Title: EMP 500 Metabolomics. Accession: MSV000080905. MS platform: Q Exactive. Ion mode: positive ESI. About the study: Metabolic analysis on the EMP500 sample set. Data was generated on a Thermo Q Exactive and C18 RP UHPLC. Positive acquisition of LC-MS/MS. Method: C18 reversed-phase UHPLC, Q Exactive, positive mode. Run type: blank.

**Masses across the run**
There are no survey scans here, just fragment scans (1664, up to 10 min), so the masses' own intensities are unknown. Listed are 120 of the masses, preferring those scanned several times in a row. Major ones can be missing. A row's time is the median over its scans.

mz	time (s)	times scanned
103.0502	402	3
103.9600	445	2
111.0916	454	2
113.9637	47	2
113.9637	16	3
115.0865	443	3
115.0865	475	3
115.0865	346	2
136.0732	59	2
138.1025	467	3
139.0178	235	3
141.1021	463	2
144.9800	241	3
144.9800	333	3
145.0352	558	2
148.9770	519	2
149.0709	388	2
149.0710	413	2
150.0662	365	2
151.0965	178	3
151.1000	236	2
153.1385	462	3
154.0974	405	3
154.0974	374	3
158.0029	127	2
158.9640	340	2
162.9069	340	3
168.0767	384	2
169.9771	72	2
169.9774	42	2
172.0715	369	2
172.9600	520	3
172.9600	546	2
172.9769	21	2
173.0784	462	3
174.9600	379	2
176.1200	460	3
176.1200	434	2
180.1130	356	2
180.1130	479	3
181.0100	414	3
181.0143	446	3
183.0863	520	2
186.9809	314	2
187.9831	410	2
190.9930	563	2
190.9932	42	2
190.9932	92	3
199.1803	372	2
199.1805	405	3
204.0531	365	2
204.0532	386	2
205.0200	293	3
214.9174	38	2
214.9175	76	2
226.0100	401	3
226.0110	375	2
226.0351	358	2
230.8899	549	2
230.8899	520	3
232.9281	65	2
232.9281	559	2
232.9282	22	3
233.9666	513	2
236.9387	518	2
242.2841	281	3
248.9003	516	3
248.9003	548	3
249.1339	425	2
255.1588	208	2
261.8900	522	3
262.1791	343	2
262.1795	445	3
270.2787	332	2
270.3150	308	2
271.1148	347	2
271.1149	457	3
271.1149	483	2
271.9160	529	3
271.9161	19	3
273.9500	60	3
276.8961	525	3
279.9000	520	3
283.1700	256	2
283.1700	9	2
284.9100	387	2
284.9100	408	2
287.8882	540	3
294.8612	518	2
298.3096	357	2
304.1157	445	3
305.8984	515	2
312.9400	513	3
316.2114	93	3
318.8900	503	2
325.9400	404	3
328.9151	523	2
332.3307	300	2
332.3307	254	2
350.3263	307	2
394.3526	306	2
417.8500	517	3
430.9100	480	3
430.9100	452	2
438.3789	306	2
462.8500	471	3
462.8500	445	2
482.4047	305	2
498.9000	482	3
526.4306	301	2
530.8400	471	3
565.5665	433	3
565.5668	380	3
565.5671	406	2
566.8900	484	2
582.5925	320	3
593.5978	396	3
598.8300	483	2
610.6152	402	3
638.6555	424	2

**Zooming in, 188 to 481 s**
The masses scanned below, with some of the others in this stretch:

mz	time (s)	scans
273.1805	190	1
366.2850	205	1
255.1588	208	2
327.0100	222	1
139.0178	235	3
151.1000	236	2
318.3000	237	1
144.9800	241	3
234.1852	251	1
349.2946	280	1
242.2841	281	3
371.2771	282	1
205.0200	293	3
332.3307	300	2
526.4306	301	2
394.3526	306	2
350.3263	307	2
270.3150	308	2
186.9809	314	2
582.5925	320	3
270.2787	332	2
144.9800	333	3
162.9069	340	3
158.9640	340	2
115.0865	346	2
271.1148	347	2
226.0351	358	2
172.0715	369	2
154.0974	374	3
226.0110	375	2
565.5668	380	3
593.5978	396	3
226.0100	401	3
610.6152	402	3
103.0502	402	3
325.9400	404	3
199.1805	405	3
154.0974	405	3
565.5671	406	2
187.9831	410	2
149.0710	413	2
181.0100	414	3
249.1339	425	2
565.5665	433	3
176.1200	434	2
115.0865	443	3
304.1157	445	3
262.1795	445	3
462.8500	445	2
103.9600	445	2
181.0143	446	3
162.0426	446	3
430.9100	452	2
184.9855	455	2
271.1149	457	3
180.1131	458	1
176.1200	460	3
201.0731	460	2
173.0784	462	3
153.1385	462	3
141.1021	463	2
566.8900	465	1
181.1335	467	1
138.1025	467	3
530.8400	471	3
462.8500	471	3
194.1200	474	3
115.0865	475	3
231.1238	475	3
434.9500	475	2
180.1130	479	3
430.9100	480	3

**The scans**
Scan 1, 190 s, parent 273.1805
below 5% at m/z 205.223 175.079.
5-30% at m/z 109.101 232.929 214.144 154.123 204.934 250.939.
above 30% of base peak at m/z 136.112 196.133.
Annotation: C13H25N2O4+; most likely C13H21NO4 as [M+NH4]+. No structure assigned.
Peak formulas, by exact mass:
109.101 = C8H13+
136.112 = C9H14N+
154.123 = C9H16NO+
196.133 = C11H18NO2+ (loss of C2H7NO2)
214.144 = C11H20NO3+ (loss of C2H5NO)

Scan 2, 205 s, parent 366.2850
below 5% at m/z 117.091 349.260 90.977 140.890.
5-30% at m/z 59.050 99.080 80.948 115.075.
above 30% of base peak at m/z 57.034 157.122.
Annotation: C18H40NO6+; most likely C18H36O6 as [M+NH4]+. No structure assigned.
Peak formulas, by exact mass:
57.034 = C3H5O+
59.050 = C3H7O+
99.080 = C6H11O+
115.075 = C6H11O2+
117.091 = C6H13O2+
157.122 = C9H17O2+
349.260 = C18H37O6+ (loss of NH3)
Structure candidates for C18H36O6 [M+NH4]+, most likely first:
C=CCOCC(C)OCC(C)OCC(C)OCC(C)OCC(C)O, p=0.38
C=CCOC(C)COC(C)COC(C)COC(C)COC(C)CO, p=0.17
CC1COC(C)COC(C)COC(C)COC(C)COC(C)CO1, p=0.16
something else, p=0.29

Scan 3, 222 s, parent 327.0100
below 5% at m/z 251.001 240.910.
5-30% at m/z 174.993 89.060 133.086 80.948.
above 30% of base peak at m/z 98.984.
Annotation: The ion is C9H19Cl3O4P+. Class: Organic phosphoric acids and derivatives.
Structure candidates for C9H18Cl3O4P [M+H]+, most likely first:
Tris(1-chloro-2-propyl)phosphate, CC(CCl)OP(=O)(OC(C)CCl)OC(C)CCl, p=0.28
bis(1-chloropropan-2-yl) 2-chloropropyl phosphate, CC(Cl)COP(=O)(OC(C)CCl)OC(C)CCl, p=0.05
Tris(2-chloropropyl) phosphate, CC(Cl)COP(=O)(OCC(C)Cl)OCC(C)Cl, p=0.04
something else, p=0.63

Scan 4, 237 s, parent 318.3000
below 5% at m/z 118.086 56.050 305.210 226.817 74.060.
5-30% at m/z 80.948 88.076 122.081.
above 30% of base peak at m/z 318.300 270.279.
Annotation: The ion is C18H40NO3+.
Peak formulas, by exact mass:
56.050 = C3H6N+
74.060 = C3H8NO+
88.076 = C4H10NO+
118.086 = C5H12NO2+
122.081 = C4H12NO3+
270.279 = C17H36NO+ (loss of CH4O2)
318.300 = C18H40NO3+ precursor
Structure candidates for C18H39NO3 [M+H]+, most likely first:
N,N-bis(2-hydroxyethyl)tetradecan-1-amine oxide, CCCCCCCCCCCCCC[N+]([O-])(CCO)CCO, p=0.27
something else, p=0.73

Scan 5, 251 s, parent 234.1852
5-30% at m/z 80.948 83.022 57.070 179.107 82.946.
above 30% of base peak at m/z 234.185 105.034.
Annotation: The ion is C15H24NO+. Class: Benzene and substituted derivatives.
Peak formulas, by exact mass:
57.070 = C4H9+
105.034 = C7H5O+
234.185 = C15H24NO+ precursor

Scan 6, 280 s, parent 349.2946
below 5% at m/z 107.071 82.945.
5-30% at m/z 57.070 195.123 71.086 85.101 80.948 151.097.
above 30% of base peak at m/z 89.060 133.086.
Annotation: [M+H]+ of C19H40O5; probably 2-[2-[2-(2-undecoxyethoxy)ethoxy]ethoxy]ethanol, CCCCCCCCCCCOCCOCCOCCOCCO or a near isomer. Class: Organooxygen compounds.
Peak formulas, by exact mass:
57.070 = C4H9+
71.086 = C5H11+
85.101 = C6H13+
151.097 = C6H15O4+
195.123 = C8H19O5+

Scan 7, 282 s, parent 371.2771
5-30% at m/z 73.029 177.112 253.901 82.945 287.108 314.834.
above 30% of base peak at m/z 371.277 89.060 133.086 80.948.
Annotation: Elutes with scan 6, and together they fit one molecule, C19H40O5, as [M+H]+ there and [M+Na]+ here. So this ion is probably C19H40NaO5+.
Peak formulas, by exact mass:
73.029 = C3H5O2+
371.277 = C19H40NaO5+ precursor

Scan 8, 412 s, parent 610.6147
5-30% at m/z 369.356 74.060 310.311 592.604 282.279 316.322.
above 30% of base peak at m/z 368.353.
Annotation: C39H80NO3+; most likely C39H79NO3 as [M+H]+. No structure assigned.
Peak formulas, by exact mass:
74.060 = C3H8NO+
282.279 = C18H36NO+
310.311 = C20H40NO+
316.322 = C19H42NO2+
368.353 = C23H46NO2+
592.604 = C39H78NO2+ (loss of H2O)

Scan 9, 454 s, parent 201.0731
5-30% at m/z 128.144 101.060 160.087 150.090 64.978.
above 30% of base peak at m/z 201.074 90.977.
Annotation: Tentative composition C7H14NaO5+. A better scan would help confirm this.

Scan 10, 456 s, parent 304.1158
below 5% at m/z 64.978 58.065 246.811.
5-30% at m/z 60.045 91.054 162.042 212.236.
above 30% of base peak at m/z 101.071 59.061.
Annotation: Candidate ion formulas, none certain: C12H14N7O3+ 0.08. Low-mass fragments fit 101.071 C4H9N2O+, 91.054 C7H7+, 60.045 C2H6NO+, 59.061 C2H7N2+.

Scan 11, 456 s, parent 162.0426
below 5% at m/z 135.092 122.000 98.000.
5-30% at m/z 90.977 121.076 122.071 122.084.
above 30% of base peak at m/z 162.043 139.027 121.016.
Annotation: The ion is C6H9KN3+. This ion alone may not settle the call.

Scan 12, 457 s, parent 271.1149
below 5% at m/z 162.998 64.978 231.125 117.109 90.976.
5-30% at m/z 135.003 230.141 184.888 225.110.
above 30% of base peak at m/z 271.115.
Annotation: Likely inorganic or metal-containing ion. A better scan would help confirm this.

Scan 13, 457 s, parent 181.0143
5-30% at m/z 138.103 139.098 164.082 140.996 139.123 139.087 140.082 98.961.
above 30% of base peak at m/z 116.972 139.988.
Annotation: Reads as nickel adduct ion (NiC6H9N3+).

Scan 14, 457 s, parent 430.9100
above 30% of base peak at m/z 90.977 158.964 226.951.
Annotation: Likely salt cluster ion.

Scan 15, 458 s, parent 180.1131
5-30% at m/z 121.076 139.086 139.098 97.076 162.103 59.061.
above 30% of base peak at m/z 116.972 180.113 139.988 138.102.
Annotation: C9H14N3O+; most likely C9H13N3O as [M+H]+. No structure assigned.

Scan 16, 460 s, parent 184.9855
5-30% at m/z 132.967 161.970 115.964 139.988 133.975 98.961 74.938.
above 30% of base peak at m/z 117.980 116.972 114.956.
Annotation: Likely inorganic or metal-containing ion.

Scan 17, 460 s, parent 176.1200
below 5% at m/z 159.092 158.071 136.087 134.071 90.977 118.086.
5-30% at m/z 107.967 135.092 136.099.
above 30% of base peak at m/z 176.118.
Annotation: Tentative composition C10H14N3+.
Peak formulas, by exact mass:
134.071 = C7H8N3+ (loss of C3H6)
135.092 = C8H11N2+ (loss of C2H3N)
136.087 = C7H10N3+ (loss of C3H4)
136.099 = C8H12N2+•
159.092 = C10H11N2+ (loss of NH3)
176.118 = C10H14N3+ precursor

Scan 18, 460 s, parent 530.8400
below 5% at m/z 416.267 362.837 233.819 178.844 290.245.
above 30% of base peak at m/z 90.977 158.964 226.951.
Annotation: Reads as salt cluster ion (C5H9O12Cl2Na7K+).

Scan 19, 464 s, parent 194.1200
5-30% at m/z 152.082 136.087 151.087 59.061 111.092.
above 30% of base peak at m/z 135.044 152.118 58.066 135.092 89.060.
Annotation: Low-mass fragments fit 89.060 C4H9O2+, 58.066 C3H8N+. Possible markers: 89.060 (polyethylene glycol unit).

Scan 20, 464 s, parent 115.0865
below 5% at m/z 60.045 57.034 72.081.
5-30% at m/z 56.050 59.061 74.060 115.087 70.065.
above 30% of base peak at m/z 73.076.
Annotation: C5H11N2O+; most likely C5H10N2O as [M+H]+. No structure assigned.
Peak formulas, by exact mass:
56.050 = C3H6N+ (loss of C2H5NO)
59.061 = C2H7N2+ (loss of C3H4O)
60.045 = C2H6NO+ (loss of C3H5N)
70.065 = C4H8N+ (loss of CH3NO)
73.076 = C3H9N2+ (loss of C2H2O)
74.060 = C3H8NO+ (loss of C2H3N)
115.087 = C5H11N2O+ precursor
Structure candidates for C5H10N2O [M+H]+, most likely first:
N-(1-aminopropylidene)acetamide, CCC(N)=NC(C)=O, p=0.10
N-ethanimidoyl-N-methylacetamide, CC(=N)N(C)C(C)=O, p=0.05
something else, p=0.85

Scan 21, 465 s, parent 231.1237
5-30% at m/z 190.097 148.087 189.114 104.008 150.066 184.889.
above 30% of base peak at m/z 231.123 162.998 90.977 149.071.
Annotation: The ion is C12H15N4O+. A better scan would help confirm this.

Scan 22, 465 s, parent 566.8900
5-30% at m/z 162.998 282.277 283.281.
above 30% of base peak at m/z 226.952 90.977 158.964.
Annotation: Likely salt cluster ion.

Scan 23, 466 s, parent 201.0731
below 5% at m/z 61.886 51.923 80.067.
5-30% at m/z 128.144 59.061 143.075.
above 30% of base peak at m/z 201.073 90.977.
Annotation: Tentative composition C7H14NaO5+. A better scan would help confirm this.

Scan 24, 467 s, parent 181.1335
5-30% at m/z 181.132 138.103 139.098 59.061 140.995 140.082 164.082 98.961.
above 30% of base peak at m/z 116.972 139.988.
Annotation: Low-mass fragments fit 59.061 C2H7N2+.

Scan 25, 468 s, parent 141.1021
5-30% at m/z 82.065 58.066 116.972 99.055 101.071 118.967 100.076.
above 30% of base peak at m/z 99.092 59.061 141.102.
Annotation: C7H13N2O+; most likely C7H12N2O as [M+H]+. No structure assigned.
Peak formulas, by exact mass:
58.066 = C3H8N+ (loss of C4H5NO)
59.061 = C2H7N2+ (loss of C5H6O)
82.065 = C5H8N+ (loss of C2H5NO)
99.055 = C4H7N2O+ (loss of C3H6)
99.092 = C5H11N2+ (loss of C2H2O)
100.076 = C5H10NO+ (loss of C2H3N)
101.071 = C4H9N2O+ (loss of C3H4)
141.102 = C7H13N2O+ precursor

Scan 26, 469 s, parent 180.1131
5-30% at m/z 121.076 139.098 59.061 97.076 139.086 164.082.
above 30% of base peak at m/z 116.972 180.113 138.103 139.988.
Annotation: C9H14N3O+; most likely C9H13N3O as [M+H]+. No structure assigned.

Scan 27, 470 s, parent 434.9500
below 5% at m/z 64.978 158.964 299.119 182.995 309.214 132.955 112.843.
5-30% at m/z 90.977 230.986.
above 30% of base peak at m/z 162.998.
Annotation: Likely inorganic or metal-containing ion.

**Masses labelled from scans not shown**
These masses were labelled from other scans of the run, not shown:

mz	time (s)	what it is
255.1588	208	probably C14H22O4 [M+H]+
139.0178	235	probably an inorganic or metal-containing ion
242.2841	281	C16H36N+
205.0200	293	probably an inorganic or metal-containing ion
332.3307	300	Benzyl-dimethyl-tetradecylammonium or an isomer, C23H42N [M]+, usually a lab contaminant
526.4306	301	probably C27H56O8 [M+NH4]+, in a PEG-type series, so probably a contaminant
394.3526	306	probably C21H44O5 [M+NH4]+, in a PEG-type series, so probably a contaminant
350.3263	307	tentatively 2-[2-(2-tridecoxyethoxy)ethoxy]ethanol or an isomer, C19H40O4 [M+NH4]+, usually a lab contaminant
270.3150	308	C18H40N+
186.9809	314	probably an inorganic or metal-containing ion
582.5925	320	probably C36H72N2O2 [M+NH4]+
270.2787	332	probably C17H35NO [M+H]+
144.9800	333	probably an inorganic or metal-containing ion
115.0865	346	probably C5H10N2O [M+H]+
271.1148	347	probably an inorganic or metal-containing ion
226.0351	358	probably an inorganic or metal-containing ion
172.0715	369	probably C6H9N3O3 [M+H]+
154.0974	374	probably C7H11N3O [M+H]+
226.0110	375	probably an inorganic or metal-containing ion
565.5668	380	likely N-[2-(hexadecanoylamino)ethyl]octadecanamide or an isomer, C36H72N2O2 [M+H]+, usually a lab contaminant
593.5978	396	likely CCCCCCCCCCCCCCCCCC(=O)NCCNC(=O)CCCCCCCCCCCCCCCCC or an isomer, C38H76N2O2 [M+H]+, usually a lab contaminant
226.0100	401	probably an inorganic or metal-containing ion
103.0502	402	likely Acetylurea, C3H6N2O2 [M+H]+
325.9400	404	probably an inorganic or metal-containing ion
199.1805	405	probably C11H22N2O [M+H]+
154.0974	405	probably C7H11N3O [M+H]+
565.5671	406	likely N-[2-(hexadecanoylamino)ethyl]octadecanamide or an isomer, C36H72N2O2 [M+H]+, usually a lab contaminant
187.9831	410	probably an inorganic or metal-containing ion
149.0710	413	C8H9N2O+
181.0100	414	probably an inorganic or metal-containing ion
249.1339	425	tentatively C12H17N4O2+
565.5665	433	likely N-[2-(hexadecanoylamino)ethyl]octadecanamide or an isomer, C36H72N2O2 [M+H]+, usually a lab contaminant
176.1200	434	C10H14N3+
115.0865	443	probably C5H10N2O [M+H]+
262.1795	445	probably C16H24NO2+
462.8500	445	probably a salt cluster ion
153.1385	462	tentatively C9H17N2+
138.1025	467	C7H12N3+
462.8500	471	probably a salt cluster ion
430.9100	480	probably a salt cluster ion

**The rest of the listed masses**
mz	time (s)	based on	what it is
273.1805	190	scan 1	probably C13H21NO4 [M+NH4]+
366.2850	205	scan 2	probably C18H36O6 [M+NH4]+
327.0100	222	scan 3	C9H19Cl3O4P+
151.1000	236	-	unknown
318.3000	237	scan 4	C18H40NO3+
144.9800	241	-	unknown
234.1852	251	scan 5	C15H24NO+
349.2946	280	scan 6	likely 2-[2-[2-(2-undecoxyethoxy)ethoxy]ethoxy]ethanol or an isomer, C19H40O5 [M+H]+, usually a lab contaminant
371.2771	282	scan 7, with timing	probably [M+Na]+ of the molecule that gives 349.2946 (C19H40O5), usually a lab contaminant
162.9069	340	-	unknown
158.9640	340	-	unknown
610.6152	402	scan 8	probably C39H79NO3 [M+H]+
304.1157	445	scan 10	unknown
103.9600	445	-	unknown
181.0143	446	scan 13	probably a nickel adduct ion
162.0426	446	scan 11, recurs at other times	probably C6H9KN3+ (perhaps background, or a peak's tail)
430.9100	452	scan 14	probably a salt cluster ion
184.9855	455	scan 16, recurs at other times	probably an inorganic or metal-containing ion (perhaps background, or a peak's tail)
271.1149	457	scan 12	probably an inorganic or metal-containing ion
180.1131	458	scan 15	probably C9H13N3O [M+H]+
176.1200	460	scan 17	tentatively C10H14N3+
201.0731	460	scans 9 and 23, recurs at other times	tentatively C7H14NaO5+ (perhaps background, or a peak's tail)
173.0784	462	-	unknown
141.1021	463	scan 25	probably C7H12N2O [M+H]+
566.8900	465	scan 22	probably a salt cluster ion
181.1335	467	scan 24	unknown
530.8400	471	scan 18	probably a salt cluster ion
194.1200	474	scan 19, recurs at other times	unknown (perhaps background, or a peak's tail)
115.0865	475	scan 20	probably C5H10N2O [M+H]+
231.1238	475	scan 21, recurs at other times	probably C12H15N4O+ (perhaps background, or a peak's tail)
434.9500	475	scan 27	probably an inorganic or metal-containing ion
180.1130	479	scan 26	probably C9H13N3O [M+H]+

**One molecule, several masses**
- At 280 s, 2 masses probably come from one molecule, likely 2-[2-[2-(2-undecoxyethoxy)ethoxy]ethoxy]ethanol or an isomer (C19H40O5), usually a lab contaminant: 349.2946 [M+H]+ and 371.2771 [M+Na]+.